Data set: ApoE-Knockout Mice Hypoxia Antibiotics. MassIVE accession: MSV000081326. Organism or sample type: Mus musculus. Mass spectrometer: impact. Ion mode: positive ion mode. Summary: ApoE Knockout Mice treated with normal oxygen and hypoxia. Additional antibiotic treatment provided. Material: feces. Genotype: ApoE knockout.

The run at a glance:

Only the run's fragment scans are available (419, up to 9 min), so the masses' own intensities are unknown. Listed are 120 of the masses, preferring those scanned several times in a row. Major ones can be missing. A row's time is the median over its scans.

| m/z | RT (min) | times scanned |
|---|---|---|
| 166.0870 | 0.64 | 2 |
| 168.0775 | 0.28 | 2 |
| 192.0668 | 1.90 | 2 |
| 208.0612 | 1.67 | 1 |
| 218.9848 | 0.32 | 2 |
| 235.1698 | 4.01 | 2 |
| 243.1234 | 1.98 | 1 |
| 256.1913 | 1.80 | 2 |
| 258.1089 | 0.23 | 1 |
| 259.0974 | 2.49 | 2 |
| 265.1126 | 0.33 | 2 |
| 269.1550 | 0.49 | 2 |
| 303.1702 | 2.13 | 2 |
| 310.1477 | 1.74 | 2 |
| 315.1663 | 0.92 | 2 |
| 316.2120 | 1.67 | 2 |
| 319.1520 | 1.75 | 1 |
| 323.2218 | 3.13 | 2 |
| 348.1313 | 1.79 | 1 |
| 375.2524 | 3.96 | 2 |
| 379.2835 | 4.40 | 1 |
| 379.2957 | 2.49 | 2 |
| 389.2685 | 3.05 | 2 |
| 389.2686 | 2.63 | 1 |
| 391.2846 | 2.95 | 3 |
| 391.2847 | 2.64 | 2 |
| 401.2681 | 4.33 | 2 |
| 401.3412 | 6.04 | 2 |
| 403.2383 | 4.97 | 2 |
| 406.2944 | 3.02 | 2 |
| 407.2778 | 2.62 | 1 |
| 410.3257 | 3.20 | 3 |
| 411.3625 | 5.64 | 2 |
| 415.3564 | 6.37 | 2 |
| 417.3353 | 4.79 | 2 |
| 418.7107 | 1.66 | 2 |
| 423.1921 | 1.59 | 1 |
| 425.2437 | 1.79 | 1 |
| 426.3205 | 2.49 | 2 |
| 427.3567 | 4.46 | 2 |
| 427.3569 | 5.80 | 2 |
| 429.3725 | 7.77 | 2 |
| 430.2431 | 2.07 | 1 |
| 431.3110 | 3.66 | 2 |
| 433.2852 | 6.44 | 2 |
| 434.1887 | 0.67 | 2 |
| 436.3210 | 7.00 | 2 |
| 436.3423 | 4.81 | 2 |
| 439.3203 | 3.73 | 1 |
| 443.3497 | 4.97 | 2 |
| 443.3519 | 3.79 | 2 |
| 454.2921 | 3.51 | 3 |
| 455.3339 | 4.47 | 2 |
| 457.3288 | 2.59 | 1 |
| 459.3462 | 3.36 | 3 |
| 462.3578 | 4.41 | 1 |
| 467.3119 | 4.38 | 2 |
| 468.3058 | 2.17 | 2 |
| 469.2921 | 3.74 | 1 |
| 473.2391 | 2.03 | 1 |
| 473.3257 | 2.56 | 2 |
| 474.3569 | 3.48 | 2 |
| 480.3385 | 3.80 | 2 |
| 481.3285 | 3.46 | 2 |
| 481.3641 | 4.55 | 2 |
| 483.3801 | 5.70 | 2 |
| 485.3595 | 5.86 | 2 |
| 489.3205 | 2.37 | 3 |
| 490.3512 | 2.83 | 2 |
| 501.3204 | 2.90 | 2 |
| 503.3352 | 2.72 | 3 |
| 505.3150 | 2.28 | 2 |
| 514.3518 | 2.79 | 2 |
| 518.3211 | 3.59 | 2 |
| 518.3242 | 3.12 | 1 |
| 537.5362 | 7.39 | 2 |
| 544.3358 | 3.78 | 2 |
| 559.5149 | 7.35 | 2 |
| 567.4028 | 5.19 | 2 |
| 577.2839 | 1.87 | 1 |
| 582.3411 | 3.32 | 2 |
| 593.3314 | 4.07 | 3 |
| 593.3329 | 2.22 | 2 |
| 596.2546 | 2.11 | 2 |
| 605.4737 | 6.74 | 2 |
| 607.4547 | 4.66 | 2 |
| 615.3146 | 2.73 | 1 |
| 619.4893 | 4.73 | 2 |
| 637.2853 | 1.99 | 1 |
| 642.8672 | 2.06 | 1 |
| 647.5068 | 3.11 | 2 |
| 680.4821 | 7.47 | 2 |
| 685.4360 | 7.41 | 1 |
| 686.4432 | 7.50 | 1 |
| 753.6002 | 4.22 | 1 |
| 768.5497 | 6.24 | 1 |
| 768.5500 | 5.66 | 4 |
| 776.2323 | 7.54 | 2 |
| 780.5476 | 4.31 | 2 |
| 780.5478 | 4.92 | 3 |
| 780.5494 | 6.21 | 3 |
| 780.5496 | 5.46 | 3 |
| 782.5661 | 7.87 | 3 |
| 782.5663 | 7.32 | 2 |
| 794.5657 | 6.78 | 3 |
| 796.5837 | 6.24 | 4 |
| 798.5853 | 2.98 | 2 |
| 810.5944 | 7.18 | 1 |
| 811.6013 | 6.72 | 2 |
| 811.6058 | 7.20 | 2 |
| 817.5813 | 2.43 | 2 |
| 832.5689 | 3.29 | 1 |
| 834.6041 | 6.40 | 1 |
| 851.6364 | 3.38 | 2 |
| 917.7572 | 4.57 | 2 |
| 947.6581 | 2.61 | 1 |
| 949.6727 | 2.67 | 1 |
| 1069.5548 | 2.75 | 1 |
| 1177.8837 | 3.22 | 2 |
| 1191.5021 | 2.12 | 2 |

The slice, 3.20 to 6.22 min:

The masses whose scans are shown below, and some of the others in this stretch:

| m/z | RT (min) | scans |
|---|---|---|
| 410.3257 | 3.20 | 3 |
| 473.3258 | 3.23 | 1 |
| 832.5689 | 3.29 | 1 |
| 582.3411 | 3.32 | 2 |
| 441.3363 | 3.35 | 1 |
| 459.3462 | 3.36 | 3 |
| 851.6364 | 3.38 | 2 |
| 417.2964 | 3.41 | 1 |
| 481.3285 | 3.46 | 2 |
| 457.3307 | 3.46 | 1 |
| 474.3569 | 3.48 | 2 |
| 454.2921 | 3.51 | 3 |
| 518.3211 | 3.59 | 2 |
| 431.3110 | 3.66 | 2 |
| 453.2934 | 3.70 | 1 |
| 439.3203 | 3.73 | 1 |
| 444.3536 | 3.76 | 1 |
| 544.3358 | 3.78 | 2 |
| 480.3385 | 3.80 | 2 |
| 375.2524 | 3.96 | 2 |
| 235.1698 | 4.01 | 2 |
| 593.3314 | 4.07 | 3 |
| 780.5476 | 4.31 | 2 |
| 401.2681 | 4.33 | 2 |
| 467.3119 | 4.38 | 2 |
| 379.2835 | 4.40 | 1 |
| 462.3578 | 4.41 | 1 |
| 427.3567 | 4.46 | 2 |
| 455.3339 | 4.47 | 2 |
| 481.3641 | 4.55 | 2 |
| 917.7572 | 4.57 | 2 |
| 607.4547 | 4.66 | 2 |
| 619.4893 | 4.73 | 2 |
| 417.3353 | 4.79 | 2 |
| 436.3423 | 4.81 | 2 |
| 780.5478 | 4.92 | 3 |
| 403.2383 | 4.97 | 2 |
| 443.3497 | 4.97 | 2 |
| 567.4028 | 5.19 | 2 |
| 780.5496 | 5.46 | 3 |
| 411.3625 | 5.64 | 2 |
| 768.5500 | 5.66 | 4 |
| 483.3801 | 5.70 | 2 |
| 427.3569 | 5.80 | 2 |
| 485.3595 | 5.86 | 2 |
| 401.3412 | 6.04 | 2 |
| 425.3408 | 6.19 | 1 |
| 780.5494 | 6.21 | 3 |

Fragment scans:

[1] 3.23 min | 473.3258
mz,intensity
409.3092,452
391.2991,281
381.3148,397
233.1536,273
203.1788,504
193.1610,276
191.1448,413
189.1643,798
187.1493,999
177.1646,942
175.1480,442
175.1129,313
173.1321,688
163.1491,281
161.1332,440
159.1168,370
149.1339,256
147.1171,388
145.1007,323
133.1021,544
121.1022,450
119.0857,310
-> C29H45O5+; most likely C29H44O5 as [M+H]+. No structure assigned. Estimated probability 0.95. Class: Prenol lipids.
Annotated peaks: 119.0857 C9H11+; 133.1021 C10H13+; 145.1007 C11H13+; 147.1171 C11H15+; 159.1168 C12H15+; 161.1332 C12H17+; 163.1491 C12H19+; 173.1321 C13H17+; 175.1480 C13H19+; 177.1646 C13H21+; 189.1643 C14H21+; 203.1788 C15H23+; 233.1536 C15H21O2+; 381.3148 C27H41O+ (loss of C2H4O4); 391.2991 C28H39O+; 409.3092 C28H41O2+ (loss of CH2O2 + H2O)

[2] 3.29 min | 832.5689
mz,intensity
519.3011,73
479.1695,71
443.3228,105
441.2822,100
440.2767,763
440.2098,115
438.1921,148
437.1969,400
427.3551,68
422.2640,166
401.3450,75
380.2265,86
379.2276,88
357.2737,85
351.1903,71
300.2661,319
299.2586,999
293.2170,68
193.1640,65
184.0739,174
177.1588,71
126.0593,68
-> Tentative composition C44H83NO11P+. Estimated probability 0.57.
Annotated peaks: 184.0739 C5H15NO4P+; 299.2586 C18H35O3+; 379.2276 C25H31O3+; 380.2265 C17H34NO8+; 422.2640 C20H41NO6P+; 427.3551 C29H47O2+; 437.1969 C26H29O6+; 479.1695 C20H32O11P+

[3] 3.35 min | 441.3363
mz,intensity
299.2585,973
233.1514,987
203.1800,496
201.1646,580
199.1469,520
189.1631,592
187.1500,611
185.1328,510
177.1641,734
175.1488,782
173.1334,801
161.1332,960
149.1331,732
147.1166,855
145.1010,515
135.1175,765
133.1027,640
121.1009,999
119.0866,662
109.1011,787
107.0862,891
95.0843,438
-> Composition C29H45O3+; not identified further. Estimated probability 1.00.
Chance of each structure for C29H44O3 [M+H]+: 12% Akebonic Acid, C=C1CCC2(C(=O)O)CCC3(C)C(=CCC4C5(C)CCC(O)C(C)(C)C5CCC43C)C2C1; 88% something else
Annotated peaks: 107.0862 C8H11+; 109.1011 C8H13+; 121.1009 C9H13+; 135.1175 C10H15+; 145.1010 C11H13+; 147.1166 C11H15+; 149.1331 C11H17+; 161.1332 C12H17+; 173.1334 C13H17+; 175.1488 C13H19+; 177.1641 C13H21+; 185.1328 C14H17+; 189.1631 C14H21+; 199.1469 C15H19+; 201.1646 C15H21+; 203.1800 C15H23+; 299.2585 C18H35O3+ (loss of C11H10)

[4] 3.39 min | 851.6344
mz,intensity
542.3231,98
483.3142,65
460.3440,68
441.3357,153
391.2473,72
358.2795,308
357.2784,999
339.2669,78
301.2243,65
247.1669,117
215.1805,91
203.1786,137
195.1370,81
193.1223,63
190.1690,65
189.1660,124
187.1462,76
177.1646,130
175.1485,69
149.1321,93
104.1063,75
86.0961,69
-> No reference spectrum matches. Formula: undetermined. Low-mass fragments fit 149.1321 C11H17+, 104.1063 C5H14NO+, 86.0961 C5H12N+.

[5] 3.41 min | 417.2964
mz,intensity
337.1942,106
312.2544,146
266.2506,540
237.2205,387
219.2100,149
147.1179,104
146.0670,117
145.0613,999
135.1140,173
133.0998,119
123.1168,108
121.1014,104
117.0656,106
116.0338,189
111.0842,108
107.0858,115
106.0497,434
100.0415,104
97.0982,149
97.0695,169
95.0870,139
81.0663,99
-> C21H41N2O6+; most likely C21H40N2O6 as [M+H]+. No structure assigned. Estimated probability 0.91.
Chance of each structure for C21H40N2O6 [M+H]+: 13% CCCCCCCCCCCCCC(O)CC(=O)NCC(=O)NC(CO)C(=O)O (in silico); 7% CC(C)CCCCCCCCCCC(O)CC(=O)NCC(=O)NC(CO)C(=O)O (in silico); 80% something else
Annotated peaks: 106.0497 C3H8NO3+; 107.0858 C8H11+; 116.0338 C4H6NO3+; 117.0656 C4H9N2O2+; 121.1014 C9H13+; 123.1168 C9H15+; 145.0613 C5H9N2O3+; 219.2100 C16H27+ (loss of C5H14N2O6); 237.2205 C16H29O+ (loss of C5H12N2O5); 312.2544 C18H34NO3+ (loss of C3H7NO3)

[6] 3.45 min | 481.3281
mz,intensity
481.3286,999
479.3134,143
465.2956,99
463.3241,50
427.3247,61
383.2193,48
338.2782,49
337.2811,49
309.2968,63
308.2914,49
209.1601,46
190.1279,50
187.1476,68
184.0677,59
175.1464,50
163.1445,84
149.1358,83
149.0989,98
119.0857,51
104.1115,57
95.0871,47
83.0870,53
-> Composition C29H46NaO4+; not identified further. This ion alone may not settle the call.

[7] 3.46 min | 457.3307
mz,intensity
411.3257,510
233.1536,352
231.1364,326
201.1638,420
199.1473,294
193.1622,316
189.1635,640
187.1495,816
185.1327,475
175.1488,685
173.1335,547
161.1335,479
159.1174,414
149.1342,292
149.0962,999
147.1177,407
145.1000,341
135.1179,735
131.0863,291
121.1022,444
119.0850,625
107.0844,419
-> Composition C29H45O4+; not identified further. Estimated probability 1.00.
Annotated peaks: 119.0850 C9H11+; 131.0863 C10H11+; 147.1177 C11H15+; 149.0962 C10H13O+; 159.1174 C12H15+; 173.1335 C13H17+; 175.1488 C13H19+; 185.1327 C14H17+; 189.1635 C14H21+; 199.1473 C15H19+; 201.1638 C15H21+; 231.1364 C15H19O2+; 233.1536 C15H21O2+; 411.3257 C28H43O2+ (loss of CH2O2)

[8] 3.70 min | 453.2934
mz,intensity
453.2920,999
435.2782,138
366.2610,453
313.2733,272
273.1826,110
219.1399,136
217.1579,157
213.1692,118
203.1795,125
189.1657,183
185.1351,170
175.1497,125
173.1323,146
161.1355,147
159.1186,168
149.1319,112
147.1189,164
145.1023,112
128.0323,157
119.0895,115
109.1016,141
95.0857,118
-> C22H42N2NaO6+; most likely C22H42N2O6 as [M+Na]+. No structure assigned. Estimated probability 0.91. Class: Carboxylic acids and derivatives. This ion alone may not settle the call.
Annotated peaks: 95.0857 C7H11+; 109.1016 C8H13+; 128.0323 C3H7NNaO3+; 149.1319 C11H17+; 173.1323 C13H17+; 203.1795 C15H23+; 217.1579 C15H21O+; 273.1826 C16H26NaO2+ (loss of C6H16N2O4); 313.2733 C19H37O3+ (loss of C3H5N2NaO3); 366.2610 C19H37NNaO4+ (loss of C3H5NO2); 453.2920 C22H42N2NaO6+ precursor

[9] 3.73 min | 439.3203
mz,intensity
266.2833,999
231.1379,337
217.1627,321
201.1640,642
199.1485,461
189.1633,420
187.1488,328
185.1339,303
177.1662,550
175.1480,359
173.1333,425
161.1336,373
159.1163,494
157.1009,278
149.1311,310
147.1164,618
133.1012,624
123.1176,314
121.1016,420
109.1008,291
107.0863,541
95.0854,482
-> Tentative composition C29H43O3+. A better scan would help confirm this. Estimated probability 0.88.
Annotated peaks: 95.0854 C7H11+; 107.0863 C8H11+; 109.1008 C8H13+; 121.1016 C9H13+; 123.1176 C9H15+; 133.1012 C10H13+; 147.1164 C11H15+; 157.1009 C12H13+; 159.1163 C12H15+; 173.1333 C13H17+; 175.1480 C13H19+; 187.1488 C14H19+; 189.1633 C14H21+; 199.1485 C15H19+; 201.1640 C15H21+; 231.1379 C15H19O2+

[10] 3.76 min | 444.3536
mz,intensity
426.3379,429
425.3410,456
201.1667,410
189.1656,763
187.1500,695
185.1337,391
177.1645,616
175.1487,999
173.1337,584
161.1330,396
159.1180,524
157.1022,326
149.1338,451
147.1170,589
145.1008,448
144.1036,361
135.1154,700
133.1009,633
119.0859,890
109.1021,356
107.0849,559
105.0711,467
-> Composition C29H47O3+; not identified further. The selected precursor is its M+1 isotope peak.

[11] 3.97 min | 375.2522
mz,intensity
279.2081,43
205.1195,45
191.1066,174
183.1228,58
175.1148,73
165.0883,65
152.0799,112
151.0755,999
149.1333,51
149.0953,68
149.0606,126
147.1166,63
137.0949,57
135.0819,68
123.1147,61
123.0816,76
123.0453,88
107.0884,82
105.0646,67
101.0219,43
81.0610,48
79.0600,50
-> Composition C23H35O4+; not identified further. Estimated probability 0.97.
Annotated peaks: 147.1166 C11H15+; 149.0606 C9H9O2+; 149.0953 C10H13O+; 149.1333 C11H17+; 151.0755 C9H11O2+; 191.1066 C12H15O2+ (loss of C11H20O2)

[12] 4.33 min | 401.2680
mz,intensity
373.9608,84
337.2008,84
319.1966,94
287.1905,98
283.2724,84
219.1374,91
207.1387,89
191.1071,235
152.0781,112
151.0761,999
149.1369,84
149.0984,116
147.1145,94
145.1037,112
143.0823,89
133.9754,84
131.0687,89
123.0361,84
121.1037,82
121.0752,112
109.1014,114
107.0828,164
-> Composition C25H37O4+; not identified further. Estimated probability 0.93.
Chance of each structure for C25H36O4 [M+H]+: 22% 11'-carboxy-gamma-tocotrienol, CC(=CCCC1(C)CCc2cc(O)c(C)c(C)c2O1)CCC=C(C)CCC(=O)O; 5% CC(C)=CCCC(C)=CCCC(C)=CCC1(C)C(=O)C(C)=C(O)C(C(=O)O)=C1C; 73% something else
Annotated peaks: 109.1014 C8H13+; 151.0761 C9H11O2+; 191.1071 C12H15O2+; 207.1387 C13H19O2+ (loss of C12H18O2); 219.1374 C14H19O2+ (loss of C11H18O2)

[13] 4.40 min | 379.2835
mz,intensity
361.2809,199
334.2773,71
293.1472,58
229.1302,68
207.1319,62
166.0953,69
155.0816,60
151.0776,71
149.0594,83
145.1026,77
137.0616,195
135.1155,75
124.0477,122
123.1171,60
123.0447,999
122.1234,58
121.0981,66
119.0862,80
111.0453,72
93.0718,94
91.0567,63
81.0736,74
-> Composition C23H39O4+; not identified further. Estimated probability 0.95.
Annotated peaks: 119.0862 C9H11+; 123.0447 C7H7O2+; 123.1171 C9H15+; 149.0594 C9H9O2+

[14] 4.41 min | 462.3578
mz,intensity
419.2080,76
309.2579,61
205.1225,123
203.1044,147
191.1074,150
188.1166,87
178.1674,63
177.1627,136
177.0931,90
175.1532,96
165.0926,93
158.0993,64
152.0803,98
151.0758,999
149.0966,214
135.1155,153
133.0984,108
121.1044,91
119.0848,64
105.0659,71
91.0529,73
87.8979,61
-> Composition C28H48NO4+; not identified further. Estimated probability 0.93.
Annotated peaks: 119.0848 C9H11+; 149.0966 C10H13O+; 151.0758 C9H11O2+; 177.1627 C13H21+; 191.1074 C12H15O2+; 205.1225 C13H17O2+

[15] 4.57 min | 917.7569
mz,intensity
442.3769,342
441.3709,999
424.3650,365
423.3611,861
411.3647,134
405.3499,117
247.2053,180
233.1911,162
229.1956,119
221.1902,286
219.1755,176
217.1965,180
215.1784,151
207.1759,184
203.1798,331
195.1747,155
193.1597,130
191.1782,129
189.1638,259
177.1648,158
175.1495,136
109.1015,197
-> Composition C60H101O6+; not identified further. Estimated probability 0.97.
Annotated peaks: 109.1015 C8H13+; 189.1638 C14H21+; 191.1782 C14H23+; 193.1597 C13H21O+; 195.1747 C13H23O+; 203.1798 C15H23+; 215.1784 C16H23+; 219.1755 C15H23O+; 221.1902 C15H25O+; 229.1956 C17H25+; 233.1911 C16H25O+; 247.2053 C17H27O+; 405.3499 C30H45+; 423.3611 C30H47O+; 441.3709 C30H49O2+

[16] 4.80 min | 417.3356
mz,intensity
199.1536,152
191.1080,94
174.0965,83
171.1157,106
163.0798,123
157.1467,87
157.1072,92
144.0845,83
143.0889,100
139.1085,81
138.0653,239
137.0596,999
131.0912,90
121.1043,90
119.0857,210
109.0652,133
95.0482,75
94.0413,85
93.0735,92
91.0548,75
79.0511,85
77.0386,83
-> Composition C27H45O3+; not identified further. Estimated probability 0.98.
Annotated peaks: 77.0386 C6H5+; 91.0548 C7H7+; 95.0482 C6H7O+; 109.0652 C7H9O+; 119.0857 C9H11+; 137.0596 C8H9O2+; 171.1157 C13H15+

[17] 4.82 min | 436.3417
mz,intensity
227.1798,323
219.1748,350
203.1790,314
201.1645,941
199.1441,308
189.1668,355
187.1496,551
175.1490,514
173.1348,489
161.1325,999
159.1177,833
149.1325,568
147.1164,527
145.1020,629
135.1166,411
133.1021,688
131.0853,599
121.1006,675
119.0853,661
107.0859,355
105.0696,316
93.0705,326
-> Composition C26H46NO4+; not identified further. Estimated probability 1.00.
Annotated peaks: 93.0705 C7H9+; 105.0696 C8H9+; 107.0859 C8H11+; 119.0853 C9H11+; 121.1006 C9H13+; 131.0853 C10H11+; 133.1021 C10H13+; 135.1166 C10H15+; 145.1020 C11H13+; 147.1164 C11H15+; 149.1325 C11H17+; 159.1177 C12H15+; 161.1325 C12H17+; 175.1490 C13H19+; 201.1645 C15H21+; 203.1790 C15H23+; 219.1748 C15H23O+; 227.1798 C17H23+

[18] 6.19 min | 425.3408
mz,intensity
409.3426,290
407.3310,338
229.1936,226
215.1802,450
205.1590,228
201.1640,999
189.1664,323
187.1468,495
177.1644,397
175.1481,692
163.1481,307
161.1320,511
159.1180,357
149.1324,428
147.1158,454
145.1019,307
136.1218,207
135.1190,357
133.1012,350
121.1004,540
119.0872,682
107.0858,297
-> Composition C29H45O2+; not identified further. Estimated probability 1.00.
Annotated peaks: 107.0858 C8H11+; 121.1004 C9H13+; 133.1012 C10H13+; 145.1019 C11H13+; 147.1158 C11H15+; 149.1324 C11H17+; 161.1320 C12H17+; 163.1481 C12H19+; 175.1481 C13H19+; 177.1644 C13H21+; 201.1640 C15H21+; 205.1590 C14H21O+; 215.1802 C16H23+; 229.1936 C17H25+ (loss of C12H20O2); 407.3310 C29H43O+ (loss of H2O)

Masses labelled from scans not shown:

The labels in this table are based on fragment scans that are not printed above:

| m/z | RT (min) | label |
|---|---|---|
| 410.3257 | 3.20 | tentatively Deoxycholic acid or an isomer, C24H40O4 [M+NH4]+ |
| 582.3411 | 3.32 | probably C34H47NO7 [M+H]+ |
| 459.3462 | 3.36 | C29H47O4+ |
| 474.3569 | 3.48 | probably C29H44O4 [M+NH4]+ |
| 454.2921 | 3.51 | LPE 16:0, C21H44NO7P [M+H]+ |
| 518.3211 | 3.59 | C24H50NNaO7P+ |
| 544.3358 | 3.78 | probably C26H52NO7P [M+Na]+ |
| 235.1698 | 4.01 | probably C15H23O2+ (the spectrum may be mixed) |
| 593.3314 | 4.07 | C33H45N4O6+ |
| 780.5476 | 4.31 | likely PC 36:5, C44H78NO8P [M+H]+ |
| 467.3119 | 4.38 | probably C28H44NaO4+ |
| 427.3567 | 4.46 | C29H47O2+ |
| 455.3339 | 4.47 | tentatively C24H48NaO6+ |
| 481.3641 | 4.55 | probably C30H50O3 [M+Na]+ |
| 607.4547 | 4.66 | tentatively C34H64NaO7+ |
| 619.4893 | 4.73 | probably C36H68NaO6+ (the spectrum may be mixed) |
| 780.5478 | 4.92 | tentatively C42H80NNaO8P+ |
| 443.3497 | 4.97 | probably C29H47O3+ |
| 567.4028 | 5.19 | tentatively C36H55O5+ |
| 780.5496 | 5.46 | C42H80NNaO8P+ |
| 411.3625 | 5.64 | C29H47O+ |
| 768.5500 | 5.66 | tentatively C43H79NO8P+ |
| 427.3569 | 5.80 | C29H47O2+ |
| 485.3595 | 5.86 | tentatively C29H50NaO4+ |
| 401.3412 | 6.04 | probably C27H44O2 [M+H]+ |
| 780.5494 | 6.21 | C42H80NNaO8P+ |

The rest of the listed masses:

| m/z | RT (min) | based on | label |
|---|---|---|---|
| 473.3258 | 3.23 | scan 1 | probably C29H44O5 [M+H]+ |
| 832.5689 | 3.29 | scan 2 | tentatively C44H83NO11P+ |
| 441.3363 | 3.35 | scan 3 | C29H45O3+ |
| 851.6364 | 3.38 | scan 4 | unknown |
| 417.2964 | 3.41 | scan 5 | probably C21H40N2O6 [M+H]+ |
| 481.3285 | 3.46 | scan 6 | probably C29H46NaO4+ |
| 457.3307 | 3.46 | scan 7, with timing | probably [M+H]+ of the molecule that gives 474.3569 (C29H44O4) |
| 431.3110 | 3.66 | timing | probably [M+H]+ of the molecule that gives 453.2934 (C22H42N2O6) |
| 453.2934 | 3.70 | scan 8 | probably C22H42N2O6 [M+Na]+ |
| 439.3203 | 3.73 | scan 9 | tentatively C29H43O3+ |
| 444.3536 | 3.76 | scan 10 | perhaps an isotope peak of C29H47O3+ |
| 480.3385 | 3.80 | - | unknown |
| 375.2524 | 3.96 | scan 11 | C23H35O4+ |
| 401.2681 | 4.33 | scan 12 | C25H37O4+ |
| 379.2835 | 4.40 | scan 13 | C23H39O4+ |
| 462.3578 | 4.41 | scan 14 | C28H48NO4+ |
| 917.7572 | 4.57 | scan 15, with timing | probably [2M+H]+ of the molecule that gives 481.3641 (C30H50O3) |
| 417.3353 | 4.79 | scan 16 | C27H45O3+ |
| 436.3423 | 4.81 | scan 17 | C26H46NO4+ |
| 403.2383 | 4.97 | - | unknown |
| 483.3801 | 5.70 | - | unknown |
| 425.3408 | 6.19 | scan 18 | C29H45O2+ |

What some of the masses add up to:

- At 3.48 min, 2 masses probably come from one molecule, C29H44O4: 474.3569 [M+NH4]+ and 457.3307 [M+H]+.
- At 3.70 min, 2 masses probably come from one molecule, C22H42N2O6: 453.2934 [M+Na]+ and 431.3110 [M+H]+.
- At 4.55 min, 2 masses probably come from one molecule, C30H50O3: 481.3641 [M+Na]+ and 917.7572 [2M+H]+.